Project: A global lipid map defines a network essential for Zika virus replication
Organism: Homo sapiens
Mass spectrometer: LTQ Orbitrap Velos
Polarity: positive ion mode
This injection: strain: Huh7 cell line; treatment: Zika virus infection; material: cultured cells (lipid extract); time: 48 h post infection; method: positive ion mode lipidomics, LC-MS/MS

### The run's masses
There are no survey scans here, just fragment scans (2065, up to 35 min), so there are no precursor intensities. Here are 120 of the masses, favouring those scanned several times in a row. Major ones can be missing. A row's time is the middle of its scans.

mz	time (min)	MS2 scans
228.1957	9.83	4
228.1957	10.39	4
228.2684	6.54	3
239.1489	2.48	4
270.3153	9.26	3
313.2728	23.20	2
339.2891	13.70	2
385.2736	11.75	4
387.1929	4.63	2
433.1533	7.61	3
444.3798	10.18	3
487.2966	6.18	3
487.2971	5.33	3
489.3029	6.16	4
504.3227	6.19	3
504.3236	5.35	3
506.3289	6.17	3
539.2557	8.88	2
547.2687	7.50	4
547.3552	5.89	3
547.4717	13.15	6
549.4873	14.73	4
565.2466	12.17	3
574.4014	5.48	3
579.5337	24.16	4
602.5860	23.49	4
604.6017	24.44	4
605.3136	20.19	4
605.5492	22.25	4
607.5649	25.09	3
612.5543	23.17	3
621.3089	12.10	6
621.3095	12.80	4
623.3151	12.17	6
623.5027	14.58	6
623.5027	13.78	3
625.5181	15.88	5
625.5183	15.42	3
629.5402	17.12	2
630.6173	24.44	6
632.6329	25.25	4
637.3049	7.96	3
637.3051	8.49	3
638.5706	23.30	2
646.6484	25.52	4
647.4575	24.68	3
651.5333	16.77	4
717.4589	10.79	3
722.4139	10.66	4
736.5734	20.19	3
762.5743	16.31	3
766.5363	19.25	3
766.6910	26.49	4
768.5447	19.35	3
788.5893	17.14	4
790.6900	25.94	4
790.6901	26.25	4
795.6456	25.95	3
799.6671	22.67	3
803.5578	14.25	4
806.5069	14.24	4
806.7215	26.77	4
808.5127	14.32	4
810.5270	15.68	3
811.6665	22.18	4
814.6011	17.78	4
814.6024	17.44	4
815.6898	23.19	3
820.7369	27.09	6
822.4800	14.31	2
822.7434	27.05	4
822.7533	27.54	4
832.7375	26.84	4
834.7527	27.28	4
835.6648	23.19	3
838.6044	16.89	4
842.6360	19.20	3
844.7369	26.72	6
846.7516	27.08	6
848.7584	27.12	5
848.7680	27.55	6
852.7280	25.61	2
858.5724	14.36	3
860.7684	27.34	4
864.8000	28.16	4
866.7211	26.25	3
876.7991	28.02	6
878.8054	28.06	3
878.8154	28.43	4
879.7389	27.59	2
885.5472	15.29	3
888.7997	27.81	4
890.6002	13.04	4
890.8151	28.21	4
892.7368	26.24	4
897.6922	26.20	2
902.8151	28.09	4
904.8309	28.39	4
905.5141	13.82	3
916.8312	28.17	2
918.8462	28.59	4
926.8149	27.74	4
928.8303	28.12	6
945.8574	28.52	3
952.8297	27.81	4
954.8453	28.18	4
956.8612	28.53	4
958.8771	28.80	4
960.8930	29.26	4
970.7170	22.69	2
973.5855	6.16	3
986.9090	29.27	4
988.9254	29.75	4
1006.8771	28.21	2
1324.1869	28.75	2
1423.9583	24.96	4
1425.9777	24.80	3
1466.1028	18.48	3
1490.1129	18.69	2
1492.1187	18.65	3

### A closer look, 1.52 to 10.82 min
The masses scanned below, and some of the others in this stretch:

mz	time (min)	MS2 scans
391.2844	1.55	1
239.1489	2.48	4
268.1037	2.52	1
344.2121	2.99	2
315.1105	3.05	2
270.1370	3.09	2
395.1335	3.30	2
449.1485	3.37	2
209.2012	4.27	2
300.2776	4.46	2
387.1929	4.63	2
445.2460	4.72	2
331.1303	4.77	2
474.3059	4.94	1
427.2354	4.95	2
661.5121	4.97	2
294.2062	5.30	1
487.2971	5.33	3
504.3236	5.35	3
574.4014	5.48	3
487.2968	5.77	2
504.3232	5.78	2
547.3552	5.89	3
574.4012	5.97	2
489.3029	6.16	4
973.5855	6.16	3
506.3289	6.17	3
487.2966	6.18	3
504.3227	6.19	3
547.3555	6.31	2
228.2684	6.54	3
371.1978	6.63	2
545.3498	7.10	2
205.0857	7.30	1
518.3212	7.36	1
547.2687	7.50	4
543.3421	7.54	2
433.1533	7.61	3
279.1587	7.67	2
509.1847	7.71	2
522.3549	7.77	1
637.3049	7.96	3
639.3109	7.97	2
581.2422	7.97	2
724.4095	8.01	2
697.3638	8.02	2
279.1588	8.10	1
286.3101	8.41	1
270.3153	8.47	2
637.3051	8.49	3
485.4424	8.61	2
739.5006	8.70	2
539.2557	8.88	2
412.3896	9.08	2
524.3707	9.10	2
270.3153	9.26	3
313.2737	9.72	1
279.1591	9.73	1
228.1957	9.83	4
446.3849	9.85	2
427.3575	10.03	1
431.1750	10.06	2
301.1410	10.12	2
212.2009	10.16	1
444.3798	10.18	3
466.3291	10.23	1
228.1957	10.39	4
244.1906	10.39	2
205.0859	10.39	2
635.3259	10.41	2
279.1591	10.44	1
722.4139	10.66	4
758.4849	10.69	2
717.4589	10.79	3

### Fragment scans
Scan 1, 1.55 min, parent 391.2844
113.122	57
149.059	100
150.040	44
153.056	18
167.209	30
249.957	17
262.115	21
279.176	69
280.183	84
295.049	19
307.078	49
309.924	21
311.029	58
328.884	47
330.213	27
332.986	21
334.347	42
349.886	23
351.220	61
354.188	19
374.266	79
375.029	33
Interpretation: No annotation.

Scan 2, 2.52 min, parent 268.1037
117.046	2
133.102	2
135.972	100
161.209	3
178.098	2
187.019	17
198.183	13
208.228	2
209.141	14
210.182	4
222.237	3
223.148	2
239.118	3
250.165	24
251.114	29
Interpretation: Tentative composition C10H14N5O4+. A better scan would help confirm this. Some main peaks are unassigned, so the spectrum may be mixed.

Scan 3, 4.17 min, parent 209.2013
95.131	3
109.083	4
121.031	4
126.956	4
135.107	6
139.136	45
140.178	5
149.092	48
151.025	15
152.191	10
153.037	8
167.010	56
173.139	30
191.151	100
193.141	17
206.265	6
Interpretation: No annotation.

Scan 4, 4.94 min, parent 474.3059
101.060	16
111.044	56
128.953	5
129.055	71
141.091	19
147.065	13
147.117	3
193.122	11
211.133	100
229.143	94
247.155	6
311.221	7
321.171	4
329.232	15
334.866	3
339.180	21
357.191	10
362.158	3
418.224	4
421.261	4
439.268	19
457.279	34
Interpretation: The ion is C24H44NO8+.
Peaks: 457.279 C24H41O8+ (loss of NH3); 439.268 C24H39O7+ (loss of H2O + NH3); 357.191 C18H29O7+; 329.232 C18H33O5+; 311.221 C18H31O4+; 247.155 C12H23O5+; 229.143 C12H21O4+; 211.133 C12H19O3+; 193.122 C12H17O2+; 147.065 C6H11O4+; 141.091 C8H13O2+; 129.055 C6H9O3+; 111.044 C6H7O2+; 101.060 C5H9O2+

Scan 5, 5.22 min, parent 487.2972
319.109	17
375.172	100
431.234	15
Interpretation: Tentatively CC(C)(C)c1cc2c(c(C(C)(C)C)c1)OP(=O)(O)Oc1c(cc(C(C)(C)C)cc1C(C)(C)C)C2 (C29H43O4P, [M+H]+). Class: Organic phosphoric acids and derivatives.
Peaks: 431.234 C25H36O4P+ (loss of C4H8); 375.172 C21H28O4P+; 319.109 C17H20O4P+
Chance of each structure for C29H43O4P [M+H]+: CC(C)(C)c1cc2c(c(C(C)(C)C)c1)OP(=O)(O)Oc1c(cc(C(C)(C)C)cc1C(C)(C)C)C2 (0.53); CC(C)(C)c1ccc2c(C(C)(C)C)c1Cc1c(C(C)(C)C)ccc(c1C(C)(C)C)OP(=O)(O)O2 (0.04); COP1(=O)Oc2c(cc(C(C)(C)C)cc2C(C)(C)C)-c2cc(C(C)(C)C)cc(C(C)(C)C)c2O1 (0.04); CC(C)(C)c1cc2c(c(C(C)(C)C)c1)Cc1c(cc(C(C)(C)C)cc1C(C)(C)C)OP(=O)(O)O2 (0.04); other (0.35)

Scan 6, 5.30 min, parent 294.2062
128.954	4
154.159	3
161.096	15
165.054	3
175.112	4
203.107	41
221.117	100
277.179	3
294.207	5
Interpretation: Likely formula C17H24O3 ([M+NH4]+, ion C17H28NO3+). Class: Benzene and substituted derivatives.
Peaks: 294.207 precursor; 221.117 C13H17O3+ (loss of C4H11N); 161.096 C11H13O+

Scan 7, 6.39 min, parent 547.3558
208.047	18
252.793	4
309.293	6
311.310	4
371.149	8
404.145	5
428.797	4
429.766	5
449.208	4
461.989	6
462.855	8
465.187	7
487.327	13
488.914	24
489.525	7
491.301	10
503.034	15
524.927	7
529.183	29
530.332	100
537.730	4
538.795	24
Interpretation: Mass differences fit NH3 to 530.332. Formula candidates: C27H51N2O9+, score 0.26.

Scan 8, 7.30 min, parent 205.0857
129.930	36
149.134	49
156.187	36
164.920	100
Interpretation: Tentative composition C12H13O3+.

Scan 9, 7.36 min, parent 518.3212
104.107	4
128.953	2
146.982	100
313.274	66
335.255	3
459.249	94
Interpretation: Tentatively the lipid LPC 16:0 (C24H50NO7P, [M+Na]+).
Peaks: 459.249 C21H41NaO7P+ (loss of C3H9N); 313.274 C19H37O3+; 146.982 C2H5NaO4P+

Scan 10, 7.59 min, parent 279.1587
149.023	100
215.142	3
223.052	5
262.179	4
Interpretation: Likely formula C16H22O4 ([M+H]+, ion C16H23O4+). Class: Benzene and substituted derivatives.
Peaks: 149.023 C8H5O3+
Chance of each structure for C16H22O4 [M+H]+: Dibutyl phthalate, CCCCOC(=O)c1ccccc1C(=O)OCCCC (0.29); Diisobutyl phthalate, CC(C)COC(=O)c1ccccc1C(=O)OCC(C)C (0.07); Octyl hydrogen phthalate, CCCCCCCCOC(=O)c1ccccc1C(=O)O (0.05); other (0.59)

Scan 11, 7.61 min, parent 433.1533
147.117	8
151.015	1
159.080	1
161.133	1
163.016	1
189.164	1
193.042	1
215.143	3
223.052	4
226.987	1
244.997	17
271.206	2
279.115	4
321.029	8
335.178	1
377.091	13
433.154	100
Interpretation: Mass differences fit C4H8 to 377.091. Small ions: 161.133 C12H17+, 147.117 C11H15+. Formula candidates: C24H27NaO4P+, score 0.23.

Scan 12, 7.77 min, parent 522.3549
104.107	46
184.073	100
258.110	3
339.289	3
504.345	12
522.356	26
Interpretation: Fragments are those of a lysophosphatidylcholine. Mass fits LPC 18:1, C26H52NO7P, as [M+H]+.
Peaks: 522.356 precursor; 504.345 C26H51NO6P+ (loss of H2O); 184.073 C5H15NO4P+; 104.107 C5H14NO+

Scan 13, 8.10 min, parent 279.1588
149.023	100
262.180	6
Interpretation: Likely formula C16H22O4 ([M+H]+, ion C16H23O4+). Class: Benzene and substituted derivatives.
Peaks: 149.023 C8H5O3+

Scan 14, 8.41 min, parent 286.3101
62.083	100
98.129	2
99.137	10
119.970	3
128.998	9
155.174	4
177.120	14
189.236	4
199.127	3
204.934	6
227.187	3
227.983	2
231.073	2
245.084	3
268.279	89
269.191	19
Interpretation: Tentative composition C18H40NO+. Some main peaks are unassigned, so the spectrum may be mixed.

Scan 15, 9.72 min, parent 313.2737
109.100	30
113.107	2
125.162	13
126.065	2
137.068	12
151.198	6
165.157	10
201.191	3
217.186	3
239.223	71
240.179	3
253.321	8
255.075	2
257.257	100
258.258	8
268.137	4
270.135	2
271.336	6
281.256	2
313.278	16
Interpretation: Tentative composition C19H37O3+. A better scan would help confirm this. Some main peaks are unassigned, so the spectrum may be mixed.

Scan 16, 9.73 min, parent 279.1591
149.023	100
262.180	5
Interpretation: Likely formula C16H22O4 ([M+H]+, ion C16H23O4+). Class: Benzene and substituted derivatives.
Peaks: 149.023 C8H5O3+
Chance of each structure for C16H22O4 [M+H]+: Dibutyl phthalate, CCCCOC(=O)c1ccccc1C(=O)OCCCC (0.29); Diisobutyl phthalate, CC(C)COC(=O)c1ccccc1C(=O)OCC(C)C (0.08); Octyl hydrogen phthalate, CCCCCCCCOC(=O)c1ccccc1C(=O)O (0.06); other (0.57)

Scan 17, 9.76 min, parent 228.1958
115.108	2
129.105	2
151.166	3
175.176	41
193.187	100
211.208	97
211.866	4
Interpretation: The ion is C13H26NO2+. A better scan would help confirm this. Some main peaks are unassigned, so the spectrum may be mixed.

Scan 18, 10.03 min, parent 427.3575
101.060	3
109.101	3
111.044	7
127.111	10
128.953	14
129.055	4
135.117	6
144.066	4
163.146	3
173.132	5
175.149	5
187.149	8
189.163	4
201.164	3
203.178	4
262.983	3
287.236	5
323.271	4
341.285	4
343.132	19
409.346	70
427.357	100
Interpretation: Tentative composition C29H47O2+.
Peaks: 427.357 precursor; 409.346 C29H45O+ (loss of H2O); 341.285 C24H37O+ (loss of C5H10O); 287.236 C20H31O+; 201.164 C15H21+; 175.149 C13H19+; 173.132 C13H17+; 135.117 C10H15+; 127.111 C8H15O+; 111.044 C6H7O2+; 109.101 C8H13+; 101.060 C5H9O2+

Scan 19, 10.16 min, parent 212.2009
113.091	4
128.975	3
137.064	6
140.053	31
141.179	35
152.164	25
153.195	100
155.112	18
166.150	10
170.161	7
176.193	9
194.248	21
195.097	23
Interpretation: Tentative composition C13H26NO+. A better scan would help confirm this. Some main peaks are unassigned, so the spectrum may be mixed.

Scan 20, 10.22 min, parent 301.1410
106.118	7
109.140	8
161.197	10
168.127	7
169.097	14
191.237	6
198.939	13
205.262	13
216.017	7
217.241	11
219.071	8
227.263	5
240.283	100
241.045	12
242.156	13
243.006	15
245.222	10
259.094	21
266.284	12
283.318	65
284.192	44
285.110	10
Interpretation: Mass differences fit C3H6 to 259.094. Small ions: 169.097 C8H13N2O2+.

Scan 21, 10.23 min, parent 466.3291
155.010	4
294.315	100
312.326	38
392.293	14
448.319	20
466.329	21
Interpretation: Likely formula C23H48NO6P ([M+H]+, ion C23H49NO6P+). Class: Glycerophospholipids.
Peaks: 466.329 precursor; 448.319 C23H47NO5P+ (loss of H2O); 392.293 C20H43NO4P+ (loss of C3H6O2); 312.326 C20H42NO+; 294.315 C20H40N+; 155.010 C3H8O5P+

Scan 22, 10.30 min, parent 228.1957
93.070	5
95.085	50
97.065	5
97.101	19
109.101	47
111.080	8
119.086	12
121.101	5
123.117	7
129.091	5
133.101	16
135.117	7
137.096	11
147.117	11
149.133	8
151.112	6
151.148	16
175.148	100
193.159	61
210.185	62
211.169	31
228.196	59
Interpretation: The ion is C13H26NO2+. Class: Fatty Acyls.
Peaks: 228.196 precursor; 211.169 C13H23O2+ (loss of NH3); 210.185 C13H24NO+ (loss of H2O); 193.159 C13H21O+ (loss of H2O + NH3); 175.148 C13H19+ (loss of 2 H2O + NH3); 151.148 C11H19+ (loss of C2H7NO2); 151.112 C10H15O+; 149.133 C11H17+; 147.117 C11H15+; 135.117 C10H15+; 133.101 C10H13+; 129.091 C7H13O2+ (loss of C6H13N); 123.117 C9H15+; 121.101 C9H13+; 119.086 C9H11+; 111.080 C7H11O+; 109.101 C8H13+; 97.101 C7H13+; 97.065 C6H9O+; 95.085 C7H11+; 93.070 C7H9+

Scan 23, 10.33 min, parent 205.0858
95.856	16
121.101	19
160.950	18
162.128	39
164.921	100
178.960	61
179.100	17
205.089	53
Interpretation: Reads as inorganic or metal-containing ion. A better scan would help confirm this.

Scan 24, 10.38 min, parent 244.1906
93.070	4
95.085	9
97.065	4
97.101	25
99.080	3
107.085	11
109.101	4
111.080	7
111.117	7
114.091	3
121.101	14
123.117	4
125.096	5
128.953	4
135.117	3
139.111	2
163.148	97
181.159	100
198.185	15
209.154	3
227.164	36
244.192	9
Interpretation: The ion is C13H26NO3+.
Peaks: 244.192 precursor; 227.164 C13H23O3+ (loss of NH3); 198.185 C12H24NO+ (loss of CH2O2); 181.159 C12H21O+ (loss of CH5NO2); 163.148 C12H19+; 125.096 C8H13O+; 121.101 C9H13+; 111.117 C8H15+; 111.080 C7H11O+; 107.085 C8H11+; 97.101 C7H13+; 97.065 C6H9O+; 95.085 C7H11+

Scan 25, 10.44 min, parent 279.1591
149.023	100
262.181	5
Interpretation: Likely formula C16H22O4 ([M+H]+, ion C16H23O4+). Class: Benzene and substituted derivatives.
Peaks: 149.023 C8H5O3+

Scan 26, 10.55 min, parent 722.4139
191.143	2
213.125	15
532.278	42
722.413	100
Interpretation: Tentatively Antioxidant TH-1790, Cc1cc(C(C)(C)C)c(O)c(C)c1Cn1c(=O)n(Cc2c(C)cc(C(C)(C)C)c(O)c2C)c(=O)n(Cc2c(C)cc(C(C)(C)C)c(O)c2C)c1=O (C42H57N3O6, [M+Na]+). Class: Benzene and substituted derivatives.
Peaks: 722.413 precursor; 213.125 C13H18NaO+; 191.143 C13H19O+
Chance of each structure for C42H57N3O6 [M+Na]+: Antioxidant TH-1790, Cc1cc(C(C)(C)C)c(O)c(C)c1Cn1c(=O)n(Cc2c(C)cc(C(C)(C)C)c(O)c2C)c(=O)n(Cc2c(C)cc(C(C)(C)C)c(O)c2C)c1=O (0.57); CCc1cc(Cn2c(=O)n(Cc3cc(CC)c(O)c(C(C)(C)C)c3)c(=O)n(Cc3cc(CC)c(O)c(C(C)(C)C)c3)c2=O)cc(C(C)(C)C)c1O (0.04); CC(C)c1cc(Cn2c(=O)n(Cc3cc(C(C)C)c(O)c(C(C)C)c3)c(=O)n(Cc3cc(C(C)C)c(O)c(C(C)C)c3)c2=O)cc(C(C)C)c1O (0.04); other (0.35)

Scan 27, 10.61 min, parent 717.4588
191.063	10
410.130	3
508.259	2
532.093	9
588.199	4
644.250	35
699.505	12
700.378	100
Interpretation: Tentative composition C42H61N4O6+. A better scan would help confirm this. Some main peaks are unassigned, so the spectrum may be mixed.

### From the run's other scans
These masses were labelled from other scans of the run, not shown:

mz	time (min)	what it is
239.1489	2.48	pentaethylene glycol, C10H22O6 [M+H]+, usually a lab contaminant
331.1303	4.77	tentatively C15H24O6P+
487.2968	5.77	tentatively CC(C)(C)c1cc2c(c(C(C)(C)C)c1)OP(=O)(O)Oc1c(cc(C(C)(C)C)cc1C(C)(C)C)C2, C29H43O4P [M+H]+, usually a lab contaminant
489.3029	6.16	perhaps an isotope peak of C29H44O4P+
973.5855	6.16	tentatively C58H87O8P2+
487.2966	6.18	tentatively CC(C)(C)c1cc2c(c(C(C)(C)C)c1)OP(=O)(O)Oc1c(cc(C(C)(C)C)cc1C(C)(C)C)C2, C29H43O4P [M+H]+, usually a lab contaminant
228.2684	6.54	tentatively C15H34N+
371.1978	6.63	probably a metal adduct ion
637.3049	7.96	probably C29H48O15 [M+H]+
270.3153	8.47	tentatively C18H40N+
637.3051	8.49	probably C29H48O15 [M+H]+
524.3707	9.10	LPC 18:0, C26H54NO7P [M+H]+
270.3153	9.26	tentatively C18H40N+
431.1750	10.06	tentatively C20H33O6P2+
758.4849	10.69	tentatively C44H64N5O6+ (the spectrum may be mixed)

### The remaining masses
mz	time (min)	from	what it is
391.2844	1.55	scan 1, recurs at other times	unlabelled (perhaps background, or a peak's tail)
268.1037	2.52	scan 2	tentatively C10H14N5O4+ (the spectrum may be mixed)
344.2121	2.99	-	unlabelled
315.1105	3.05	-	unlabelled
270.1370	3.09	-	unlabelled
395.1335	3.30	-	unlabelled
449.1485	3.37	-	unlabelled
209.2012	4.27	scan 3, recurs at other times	unlabelled (perhaps background, or a peak's tail)
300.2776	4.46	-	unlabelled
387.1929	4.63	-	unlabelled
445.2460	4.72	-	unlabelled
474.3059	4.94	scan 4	C24H44NO8+
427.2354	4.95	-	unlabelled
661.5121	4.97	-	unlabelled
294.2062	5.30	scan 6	probably C17H24O3 [M+NH4]+
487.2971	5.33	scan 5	tentatively CC(C)(C)c1cc2c(c(C(C)(C)C)c1)OP(=O)(O)Oc1c(cc(C(C)(C)C)cc1C(C)(C)C)C2, C29H43O4P [M+H]+, usually a lab contaminant
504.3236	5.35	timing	probably [M+NH4]+ of the molecule that gives 487.2971 (C29H43O4P), usually a lab contaminant
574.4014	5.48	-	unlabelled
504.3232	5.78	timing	probably [M+NH4]+ of the molecule that gives 487.2968 (C29H43O4P), usually a lab contaminant
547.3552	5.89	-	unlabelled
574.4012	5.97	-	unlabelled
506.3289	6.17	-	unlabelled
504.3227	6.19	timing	probably [M+NH4]+ of the molecule that gives 487.2966 (C29H43O4P), usually a lab contaminant
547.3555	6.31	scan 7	unlabelled
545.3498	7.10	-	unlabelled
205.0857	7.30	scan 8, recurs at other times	tentatively C12H13O3+ (perhaps background, or a peak's tail)
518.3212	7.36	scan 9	tentatively LPC 16:0, C24H50NO7P [M+Na]+
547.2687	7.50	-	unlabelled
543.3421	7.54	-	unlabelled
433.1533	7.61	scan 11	unlabelled
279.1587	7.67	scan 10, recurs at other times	probably C16H22O4 [M+H]+ (perhaps background, or a peak's tail)
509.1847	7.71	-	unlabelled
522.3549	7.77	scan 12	LPC 18:1, C26H52NO7P [M+H]+
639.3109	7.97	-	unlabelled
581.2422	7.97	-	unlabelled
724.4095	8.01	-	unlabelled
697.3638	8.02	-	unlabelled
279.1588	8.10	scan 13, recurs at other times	probably C16H22O4 [M+H]+ (perhaps background, or a peak's tail)
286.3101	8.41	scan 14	tentatively C18H40NO+ (the spectrum may be mixed)
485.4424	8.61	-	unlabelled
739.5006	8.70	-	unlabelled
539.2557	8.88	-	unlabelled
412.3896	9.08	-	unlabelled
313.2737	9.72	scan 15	tentatively C19H37O3+ (the spectrum may be mixed)
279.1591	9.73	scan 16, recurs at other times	probably C16H22O4 [M+H]+ (perhaps background, or a peak's tail)
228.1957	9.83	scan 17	probably C13H26NO2+ (the spectrum may be mixed)
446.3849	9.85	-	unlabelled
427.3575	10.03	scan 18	tentatively C29H47O2+
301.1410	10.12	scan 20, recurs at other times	unlabelled (perhaps background, or a peak's tail)
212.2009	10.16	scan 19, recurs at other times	tentatively C13H26NO+ (the spectrum may be mixed) (perhaps background, or a peak's tail)
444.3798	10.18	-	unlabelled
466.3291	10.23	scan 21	probably C23H48NO6P [M+H]+
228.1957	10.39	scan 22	C13H26NO2+
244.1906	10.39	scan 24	C13H26NO3+
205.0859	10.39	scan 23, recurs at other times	probably an inorganic or metal-containing ion (perhaps background, or a peak's tail)
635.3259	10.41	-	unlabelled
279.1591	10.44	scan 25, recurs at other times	probably C16H22O4 [M+H]+ (perhaps background, or a peak's tail)
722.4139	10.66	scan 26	tentatively Antioxidant TH-1790, C42H57N3O6 [M+Na]+, usually a lab contaminant
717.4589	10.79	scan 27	tentatively C42H61N4O6+ (the spectrum may be mixed)

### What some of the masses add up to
- At 5.33 min, 2 masses probably come from one molecule, tentatively CC(C)(C)c1cc2c(c(C(C)(C)C)c1)OP(=O)(O)Oc1c(cc(C(C)(C)C)cc1C(C)(C)C)C2 (C29H43O4P), usually a lab contaminant: 487.2971 [M+H]+ and 504.3236 [M+NH4]+.
- At 5.77 min, 2 masses probably come from one molecule, tentatively CC(C)(C)c1cc2c(c(C(C)(C)C)c1)OP(=O)(O)Oc1c(cc(C(C)(C)C)cc1C(C)(C)C)C2 (C29H43O4P), usually a lab contaminant: 487.2968 [M+H]+ and 504.3232 [M+NH4]+.
- At 6.18 min, 2 masses probably come from one molecule, tentatively CC(C)(C)c1cc2c(c(C(C)(C)C)c1)OP(=O)(O)Oc1c(cc(C(C)(C)C)cc1C(C)(C)C)C2 (C29H43O4P), usually a lab contaminant: 487.2966 [M+H]+ and 504.3227 [M+NH4]+.